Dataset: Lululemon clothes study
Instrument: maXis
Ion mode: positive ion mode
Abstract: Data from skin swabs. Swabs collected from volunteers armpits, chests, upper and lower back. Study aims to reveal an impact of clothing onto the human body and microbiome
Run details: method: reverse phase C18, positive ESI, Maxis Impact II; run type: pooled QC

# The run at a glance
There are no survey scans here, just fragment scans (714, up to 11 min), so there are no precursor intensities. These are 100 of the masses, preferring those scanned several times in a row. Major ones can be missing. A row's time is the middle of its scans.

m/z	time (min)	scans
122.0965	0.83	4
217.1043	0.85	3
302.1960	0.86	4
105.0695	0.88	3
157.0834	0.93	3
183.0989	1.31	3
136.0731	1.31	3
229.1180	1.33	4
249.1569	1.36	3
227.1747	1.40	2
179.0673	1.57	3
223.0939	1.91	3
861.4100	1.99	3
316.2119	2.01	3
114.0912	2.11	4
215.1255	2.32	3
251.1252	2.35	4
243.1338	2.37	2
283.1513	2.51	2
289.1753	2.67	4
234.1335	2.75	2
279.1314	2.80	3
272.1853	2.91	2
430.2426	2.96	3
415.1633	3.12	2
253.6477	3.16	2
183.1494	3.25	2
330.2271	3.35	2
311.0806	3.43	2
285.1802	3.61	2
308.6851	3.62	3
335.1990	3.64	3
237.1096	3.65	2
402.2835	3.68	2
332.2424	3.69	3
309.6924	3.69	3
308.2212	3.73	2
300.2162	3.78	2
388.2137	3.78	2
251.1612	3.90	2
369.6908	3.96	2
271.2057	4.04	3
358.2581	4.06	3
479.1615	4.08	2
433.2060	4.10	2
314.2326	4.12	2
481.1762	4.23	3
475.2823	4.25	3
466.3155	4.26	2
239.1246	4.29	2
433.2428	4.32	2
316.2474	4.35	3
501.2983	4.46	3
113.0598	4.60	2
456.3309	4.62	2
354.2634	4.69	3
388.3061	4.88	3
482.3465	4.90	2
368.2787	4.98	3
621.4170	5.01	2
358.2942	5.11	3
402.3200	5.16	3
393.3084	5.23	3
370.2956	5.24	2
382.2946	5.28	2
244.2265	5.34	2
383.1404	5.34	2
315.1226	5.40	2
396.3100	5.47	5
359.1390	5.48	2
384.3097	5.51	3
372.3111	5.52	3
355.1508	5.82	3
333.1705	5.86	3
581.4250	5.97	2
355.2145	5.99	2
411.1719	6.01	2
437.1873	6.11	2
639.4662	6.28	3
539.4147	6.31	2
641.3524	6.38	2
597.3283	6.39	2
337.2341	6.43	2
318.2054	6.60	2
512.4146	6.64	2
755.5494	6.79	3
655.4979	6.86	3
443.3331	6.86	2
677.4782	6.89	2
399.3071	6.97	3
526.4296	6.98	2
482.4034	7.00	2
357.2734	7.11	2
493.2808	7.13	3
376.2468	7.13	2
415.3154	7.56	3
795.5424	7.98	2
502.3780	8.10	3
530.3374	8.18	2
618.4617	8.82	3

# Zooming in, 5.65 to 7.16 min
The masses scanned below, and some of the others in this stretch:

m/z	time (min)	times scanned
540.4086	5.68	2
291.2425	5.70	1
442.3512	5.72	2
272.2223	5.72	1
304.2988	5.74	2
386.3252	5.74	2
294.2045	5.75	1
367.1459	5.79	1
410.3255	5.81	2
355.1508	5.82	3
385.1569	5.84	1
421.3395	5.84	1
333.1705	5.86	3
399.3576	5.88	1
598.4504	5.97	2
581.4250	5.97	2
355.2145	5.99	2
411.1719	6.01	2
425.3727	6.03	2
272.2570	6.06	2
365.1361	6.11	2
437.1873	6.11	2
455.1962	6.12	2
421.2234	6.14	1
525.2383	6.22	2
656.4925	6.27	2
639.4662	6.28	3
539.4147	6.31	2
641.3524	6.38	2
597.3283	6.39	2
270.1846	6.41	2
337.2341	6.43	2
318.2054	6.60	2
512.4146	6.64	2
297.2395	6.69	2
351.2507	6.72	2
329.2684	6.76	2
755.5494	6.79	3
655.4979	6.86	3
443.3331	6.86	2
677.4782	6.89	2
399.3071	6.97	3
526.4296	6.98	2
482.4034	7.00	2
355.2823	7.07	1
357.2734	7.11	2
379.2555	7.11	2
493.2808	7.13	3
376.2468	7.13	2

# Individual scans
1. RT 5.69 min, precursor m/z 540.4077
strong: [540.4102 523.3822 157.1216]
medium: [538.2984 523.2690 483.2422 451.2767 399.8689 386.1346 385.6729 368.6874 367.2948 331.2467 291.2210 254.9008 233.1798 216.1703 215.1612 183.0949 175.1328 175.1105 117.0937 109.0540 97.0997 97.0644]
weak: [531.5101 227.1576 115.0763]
Ion formula C27H58NO9+; adduct and structure open. This scan alone may not settle the call.

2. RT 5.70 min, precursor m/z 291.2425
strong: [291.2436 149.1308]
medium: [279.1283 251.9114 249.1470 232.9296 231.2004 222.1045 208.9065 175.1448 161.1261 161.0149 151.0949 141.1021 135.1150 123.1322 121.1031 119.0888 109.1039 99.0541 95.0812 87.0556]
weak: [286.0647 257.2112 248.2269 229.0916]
Ion formula C18H31N2O+; adduct and structure open. This scan alone may not settle the call.

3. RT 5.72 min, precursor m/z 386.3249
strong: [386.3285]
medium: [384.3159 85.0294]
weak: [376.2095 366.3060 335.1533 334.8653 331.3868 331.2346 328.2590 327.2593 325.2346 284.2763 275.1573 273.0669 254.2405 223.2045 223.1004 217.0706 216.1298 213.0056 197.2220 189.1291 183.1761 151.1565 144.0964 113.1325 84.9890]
Tentative composition C22H44NO4+. This scan alone may not settle the call.

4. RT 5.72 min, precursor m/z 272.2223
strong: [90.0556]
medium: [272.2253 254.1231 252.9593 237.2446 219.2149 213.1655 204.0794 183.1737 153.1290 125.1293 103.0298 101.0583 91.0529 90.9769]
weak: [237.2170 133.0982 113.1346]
C15H30NO3+; most likely C15H29NO3 as [M+H]+. No structure assigned. Confidence 0.80. Likely class: Carboxylic acids and derivatives.
Peaks:
272.2253 precursor
183.1737 C12H23O+ (C3H7NO2 lost)
153.1290 C10H17O+
101.0583 C5H9O2+
91.0529 C7H7+
90.0556 C3H8NO2+
Structure candidates for C15H29NO3 [M+H]+, most likely first:
N-Dodecanoyl-N-methylglycine, CCCCCCCCCCCC(=O)N(C)CC(=O)O: 0.24
2-(dodecanoylamino)propanoic acid, CCCCCCCCCCCC(=O)NC(C)C(=O)O: 0.05
3-(dodecanoylamino)propanoic acid, CCCCCCCCCCCC(=O)NCCC(=O)O: 0.04
not listed: 0.67

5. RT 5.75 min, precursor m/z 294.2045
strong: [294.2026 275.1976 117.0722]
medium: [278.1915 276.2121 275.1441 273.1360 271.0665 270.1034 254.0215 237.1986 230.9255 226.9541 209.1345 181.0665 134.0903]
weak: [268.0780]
Comes out with scan 4, and the two masses fit one molecule, C15H29NO3, as [M+H]+ there and [M+Na]+ here. So this ion is probably C15H29NNaO3+.

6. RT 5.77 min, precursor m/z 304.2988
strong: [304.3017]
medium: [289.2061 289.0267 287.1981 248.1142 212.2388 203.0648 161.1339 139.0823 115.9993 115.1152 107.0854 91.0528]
Tentative composition C21H38N+.

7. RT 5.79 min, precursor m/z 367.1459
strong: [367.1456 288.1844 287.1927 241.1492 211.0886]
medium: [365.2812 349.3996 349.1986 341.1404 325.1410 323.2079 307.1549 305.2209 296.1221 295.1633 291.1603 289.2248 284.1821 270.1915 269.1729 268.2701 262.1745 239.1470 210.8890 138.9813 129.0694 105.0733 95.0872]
Neutral losses: SO3 to 287.1927. By mass alone: 95.0872 C7H11+. No confident formula. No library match.

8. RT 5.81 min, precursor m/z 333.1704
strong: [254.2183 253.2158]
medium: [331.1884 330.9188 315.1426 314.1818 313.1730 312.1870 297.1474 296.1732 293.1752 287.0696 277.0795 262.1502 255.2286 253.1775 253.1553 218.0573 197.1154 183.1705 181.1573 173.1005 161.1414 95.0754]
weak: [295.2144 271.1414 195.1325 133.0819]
Tentative composition C14H30NaO5S+. This scan alone may not settle the call. Some main peaks are unassigned, so the spectrum may be mixed.

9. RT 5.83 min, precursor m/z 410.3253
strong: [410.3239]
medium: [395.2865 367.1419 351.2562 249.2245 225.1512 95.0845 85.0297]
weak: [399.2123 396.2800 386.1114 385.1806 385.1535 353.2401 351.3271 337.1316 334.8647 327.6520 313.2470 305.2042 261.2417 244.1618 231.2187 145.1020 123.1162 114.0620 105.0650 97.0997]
Tentative composition C24H44NO4+. This scan alone may not settle the call.

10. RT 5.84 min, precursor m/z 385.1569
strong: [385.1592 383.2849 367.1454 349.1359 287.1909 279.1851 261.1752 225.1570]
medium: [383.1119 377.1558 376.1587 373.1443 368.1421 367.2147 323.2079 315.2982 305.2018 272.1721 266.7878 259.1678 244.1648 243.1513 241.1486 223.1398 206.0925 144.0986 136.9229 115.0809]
Neutral losses: H2O to 367.1454, 2 H2O to 349.1359, SO3 to 305.2018. Candidate ion formulas, none certain: C21H25N2O3S+ 0.47. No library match.

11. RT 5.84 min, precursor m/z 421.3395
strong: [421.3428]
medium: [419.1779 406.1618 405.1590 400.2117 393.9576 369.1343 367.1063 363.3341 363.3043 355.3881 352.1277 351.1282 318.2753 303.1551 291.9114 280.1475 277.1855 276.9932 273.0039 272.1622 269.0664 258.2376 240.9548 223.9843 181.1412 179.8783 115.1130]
Ion formula C23H46N2NaO3+; adduct and structure open. This ion alone may not settle the call. Some main peaks are unassigned, so the spectrum may be mixed.

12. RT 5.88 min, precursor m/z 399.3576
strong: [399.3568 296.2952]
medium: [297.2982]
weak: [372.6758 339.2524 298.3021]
Likely pendecamaine, CCCCCCCCCCCCCCCC(=O)NCCC[N+](C)(C)CC(=O)[O-] or a close isomer (C23H46N2O3, [M+H]+). Confidence 0.78. Likely class: Carboxylic acids and derivatives.
Peaks:
399.3568 precursor
296.2952 C19H38NO+

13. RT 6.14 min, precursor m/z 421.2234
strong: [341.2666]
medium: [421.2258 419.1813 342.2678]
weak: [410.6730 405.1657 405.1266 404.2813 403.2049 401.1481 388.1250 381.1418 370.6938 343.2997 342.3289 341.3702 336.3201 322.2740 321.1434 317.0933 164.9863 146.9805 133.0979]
C18H38NaO7S+; most likely C18H38O7S as [M+Na]+. No structure assigned. Confidence 0.91.
Peaks:
421.2258 precursor
341.2666 C18H38NaO4+ (SO3 lost)
Structure candidates for C18H38O7S [M+Na]+, most likely first:
2-[2-(2-dodecoxyethoxy)ethoxy]ethyl hydrogen sulfate, CCCCCCCCCCCCOCCOCCOCCOS(=O)(=O)O: 0.51
not listed: 0.49

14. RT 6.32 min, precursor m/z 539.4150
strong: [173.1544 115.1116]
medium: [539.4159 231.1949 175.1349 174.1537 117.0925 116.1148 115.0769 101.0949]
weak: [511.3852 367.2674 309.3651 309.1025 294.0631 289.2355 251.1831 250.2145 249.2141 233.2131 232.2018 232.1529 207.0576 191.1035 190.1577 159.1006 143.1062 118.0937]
C28H59O9+; most likely C28H58O9 as [M+H]+. No structure assigned. Confidence 0.94. Likely class: Organooxygen compounds.
Peaks:
539.4159 precursor
511.3852 C26H55O9+ (C2H4 lost)
367.2674 C18H39O7+
289.2355 C16H33O4+
251.1831 C12H27O5+
233.2131 C13H29O3+
231.1949 C13H27O3+
175.1349 C9H19O3+
173.1544 C10H21O2+
159.1006 C8H15O3+
143.1062 C8H15O2+
117.0925 C6H13O2+
115.1116 C7H15O+
115.0769 C6H11O2+
101.0949 C6H13O+
Structure candidates for C28H58O9 [M+H]+, most likely first:
CCCCOC(C)COC(C)COC(C)COC(C)COC(C)COC(C)COC(C)COC(C)CO: 0.17
CCCCOCC(C)OCC(C)OCC(C)OCC(C)OCC(C)OCC(C)OCC(C)OCC(C)O: 0.15
not listed: 0.68

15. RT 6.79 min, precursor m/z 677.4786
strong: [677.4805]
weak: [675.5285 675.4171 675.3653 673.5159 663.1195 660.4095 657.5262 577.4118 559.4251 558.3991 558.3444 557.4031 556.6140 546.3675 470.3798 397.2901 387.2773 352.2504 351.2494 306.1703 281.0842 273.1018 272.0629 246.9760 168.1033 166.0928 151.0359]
C34H70NaO11+; most likely C34H70O11 as [M+Na]+. No structure assigned. Confidence 0.91. Likely class: Organooxygen compounds. This ion alone may not settle the call.
Peaks:
677.4805 precursor
559.4251 C31H59O8+
397.2901 C21H42NaO5+

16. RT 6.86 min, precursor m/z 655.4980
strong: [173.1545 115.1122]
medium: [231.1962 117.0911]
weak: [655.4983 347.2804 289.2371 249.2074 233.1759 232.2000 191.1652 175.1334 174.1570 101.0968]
Comes out with scan 15, and together they fit one molecule, C34H70O11, as [M+Na]+ there and [M+H]+ here. The ion is then C34H71O11+.
Peaks:
655.4983 precursor
289.2371 C16H33O4+
231.1962 C13H27O3+
175.1334 C9H19O3+
173.1545 C10H21O2+
117.0911 C6H13O2+
115.1122 C7H15O+
101.0968 C6H13O+

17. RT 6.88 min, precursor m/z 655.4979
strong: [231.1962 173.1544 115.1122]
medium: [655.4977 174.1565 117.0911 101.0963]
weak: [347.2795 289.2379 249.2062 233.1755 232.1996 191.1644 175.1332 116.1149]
Appears at about the same time as scan 15, and the two masses fit one molecule, C34H70O11, as [M+Na]+ there and [M+H]+ here. So this ion is probably C34H71O11+.
Peaks:
655.4977 precursor
289.2379 C16H33O4+
249.2062 C13H29O4+
233.1755 C12H25O4+
231.1962 C13H27O3+
191.1644 C10H23O3+
175.1332 C9H19O3+
173.1544 C10H21O2+
117.0911 C6H13O2+
115.1122 C7H15O+
101.0963 C6H13O+

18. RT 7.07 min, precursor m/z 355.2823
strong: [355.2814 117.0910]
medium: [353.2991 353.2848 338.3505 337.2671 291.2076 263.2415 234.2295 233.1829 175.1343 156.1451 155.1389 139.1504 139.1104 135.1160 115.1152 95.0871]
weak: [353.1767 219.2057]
Ion formula C21H39O4+; adduct and structure open. This scan alone may not settle the call.

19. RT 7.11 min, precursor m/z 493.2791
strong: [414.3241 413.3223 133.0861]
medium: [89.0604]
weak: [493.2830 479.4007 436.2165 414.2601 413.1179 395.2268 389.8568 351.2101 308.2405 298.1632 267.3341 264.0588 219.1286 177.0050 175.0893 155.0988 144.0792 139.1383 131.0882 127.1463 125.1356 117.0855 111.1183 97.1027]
[M+Na]+ of C22H46O8S; a weak lead is CCCCCCCCCCCCCCOCCOCCOCCOCCOS(=O)(=O)O or something close to it. This ion alone may not settle the call. Confidence 0.61.
Peaks:
493.2830 precursor
413.3223 C22H46NaO5+ (SO3 lost)
133.0861 C6H13O3+
131.0882 C7H15S+
127.1463 C9H19+
111.1183 C8H15+
97.1027 C7H13+
89.0604 C4H9O2+

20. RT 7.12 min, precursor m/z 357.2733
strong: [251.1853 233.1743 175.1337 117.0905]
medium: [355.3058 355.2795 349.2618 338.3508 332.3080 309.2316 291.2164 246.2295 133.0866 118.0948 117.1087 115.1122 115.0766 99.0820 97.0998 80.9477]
By mass alone: 97.0998 C7H13+. Candidate ion formulas, none certain: C19H37N2O4+ 0.26. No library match.

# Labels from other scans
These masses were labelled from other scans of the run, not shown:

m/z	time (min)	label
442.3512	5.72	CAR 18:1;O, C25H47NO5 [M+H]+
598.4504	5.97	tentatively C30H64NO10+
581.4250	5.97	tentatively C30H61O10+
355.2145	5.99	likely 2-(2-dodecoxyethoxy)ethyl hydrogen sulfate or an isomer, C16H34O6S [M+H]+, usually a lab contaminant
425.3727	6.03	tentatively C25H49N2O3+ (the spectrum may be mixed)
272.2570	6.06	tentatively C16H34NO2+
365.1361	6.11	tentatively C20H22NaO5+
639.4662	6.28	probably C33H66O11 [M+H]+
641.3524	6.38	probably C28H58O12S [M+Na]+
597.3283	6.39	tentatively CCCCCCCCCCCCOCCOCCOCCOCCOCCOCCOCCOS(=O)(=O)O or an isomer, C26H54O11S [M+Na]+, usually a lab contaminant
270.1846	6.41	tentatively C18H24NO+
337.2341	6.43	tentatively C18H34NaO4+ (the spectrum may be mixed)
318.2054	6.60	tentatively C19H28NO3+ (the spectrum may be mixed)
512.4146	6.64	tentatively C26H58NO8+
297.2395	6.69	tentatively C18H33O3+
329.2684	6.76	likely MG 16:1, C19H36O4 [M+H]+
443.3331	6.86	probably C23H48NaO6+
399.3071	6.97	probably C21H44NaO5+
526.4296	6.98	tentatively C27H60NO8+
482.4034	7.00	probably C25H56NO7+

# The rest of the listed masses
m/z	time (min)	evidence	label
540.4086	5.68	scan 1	probably C27H58NO9+
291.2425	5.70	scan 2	probably C18H31N2O+
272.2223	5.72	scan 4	probably C15H29NO3 [M+H]+
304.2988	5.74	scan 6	tentatively C21H38N+
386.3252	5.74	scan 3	tentatively C22H44NO4+
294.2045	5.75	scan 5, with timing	probably [M+Na]+ of the molecule that gives 272.2223 (C15H29NO3)
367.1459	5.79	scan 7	no label
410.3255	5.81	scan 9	tentatively C24H44NO4+
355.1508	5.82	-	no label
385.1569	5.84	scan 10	no label
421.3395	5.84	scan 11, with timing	probably [M+Na]+ of the molecule that gives 399.3576 (likely pendecamaine or an isomer), usually a lab contaminant
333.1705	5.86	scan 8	tentatively C14H30NaO5S+ (the spectrum may be mixed)
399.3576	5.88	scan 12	likely pendecamaine or an isomer, C23H46N2O3 [M+H]+, usually a lab contaminant
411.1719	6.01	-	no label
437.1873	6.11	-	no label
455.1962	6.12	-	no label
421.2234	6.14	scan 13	probably C18H38O7S [M+Na]+
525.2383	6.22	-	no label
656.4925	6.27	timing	probably [M+NH4]+ of the molecule that gives 639.4662 (C33H66O11)
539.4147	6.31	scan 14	probably C28H58O9 [M+H]+
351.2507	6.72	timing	probably [M+Na]+ of the molecule that gives 329.2684 (likely MG 16:1)
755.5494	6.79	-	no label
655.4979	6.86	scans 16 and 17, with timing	probably [M+H]+ of the molecule that gives 677.4782 (C34H70O11)
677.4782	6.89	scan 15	probably C34H70O11 [M+Na]+
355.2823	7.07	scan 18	probably C21H39O4+
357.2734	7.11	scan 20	no label
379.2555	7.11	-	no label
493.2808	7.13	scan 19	tentatively CCCCCCCCCCCCCCOCCOCCOCCOCCOS(=O)(=O)O or an isomer, C22H46O8S [M+Na]+, usually a lab contaminant
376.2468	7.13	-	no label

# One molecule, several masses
- At 5.72 min, 2 masses probably come from one molecule, C15H29NO3: 272.2223 [M+H]+ and 294.2045 [M+Na]+.
- At 5.88 min, 2 masses probably come from one molecule, likely pendecamaine or an isomer (C23H46N2O3), usually a lab contaminant: 399.3576 [M+H]+ and 421.3395 [M+Na]+.
- At 6.28 min, 2 masses probably come from one molecule, C33H66O11: 639.4662 [M+H]+ and 656.4925 [M+NH4]+.
- At 6.76 min, 2 masses probably come from one molecule, likely MG 16:1 (C19H36O4): 329.2684 [M+H]+ and 351.2507 [M+Na]+.
- At 6.89 min, 2 masses probably come from one molecule, C34H70O11: 677.4782 [M+Na]+ and 655.4979 [M+H]+.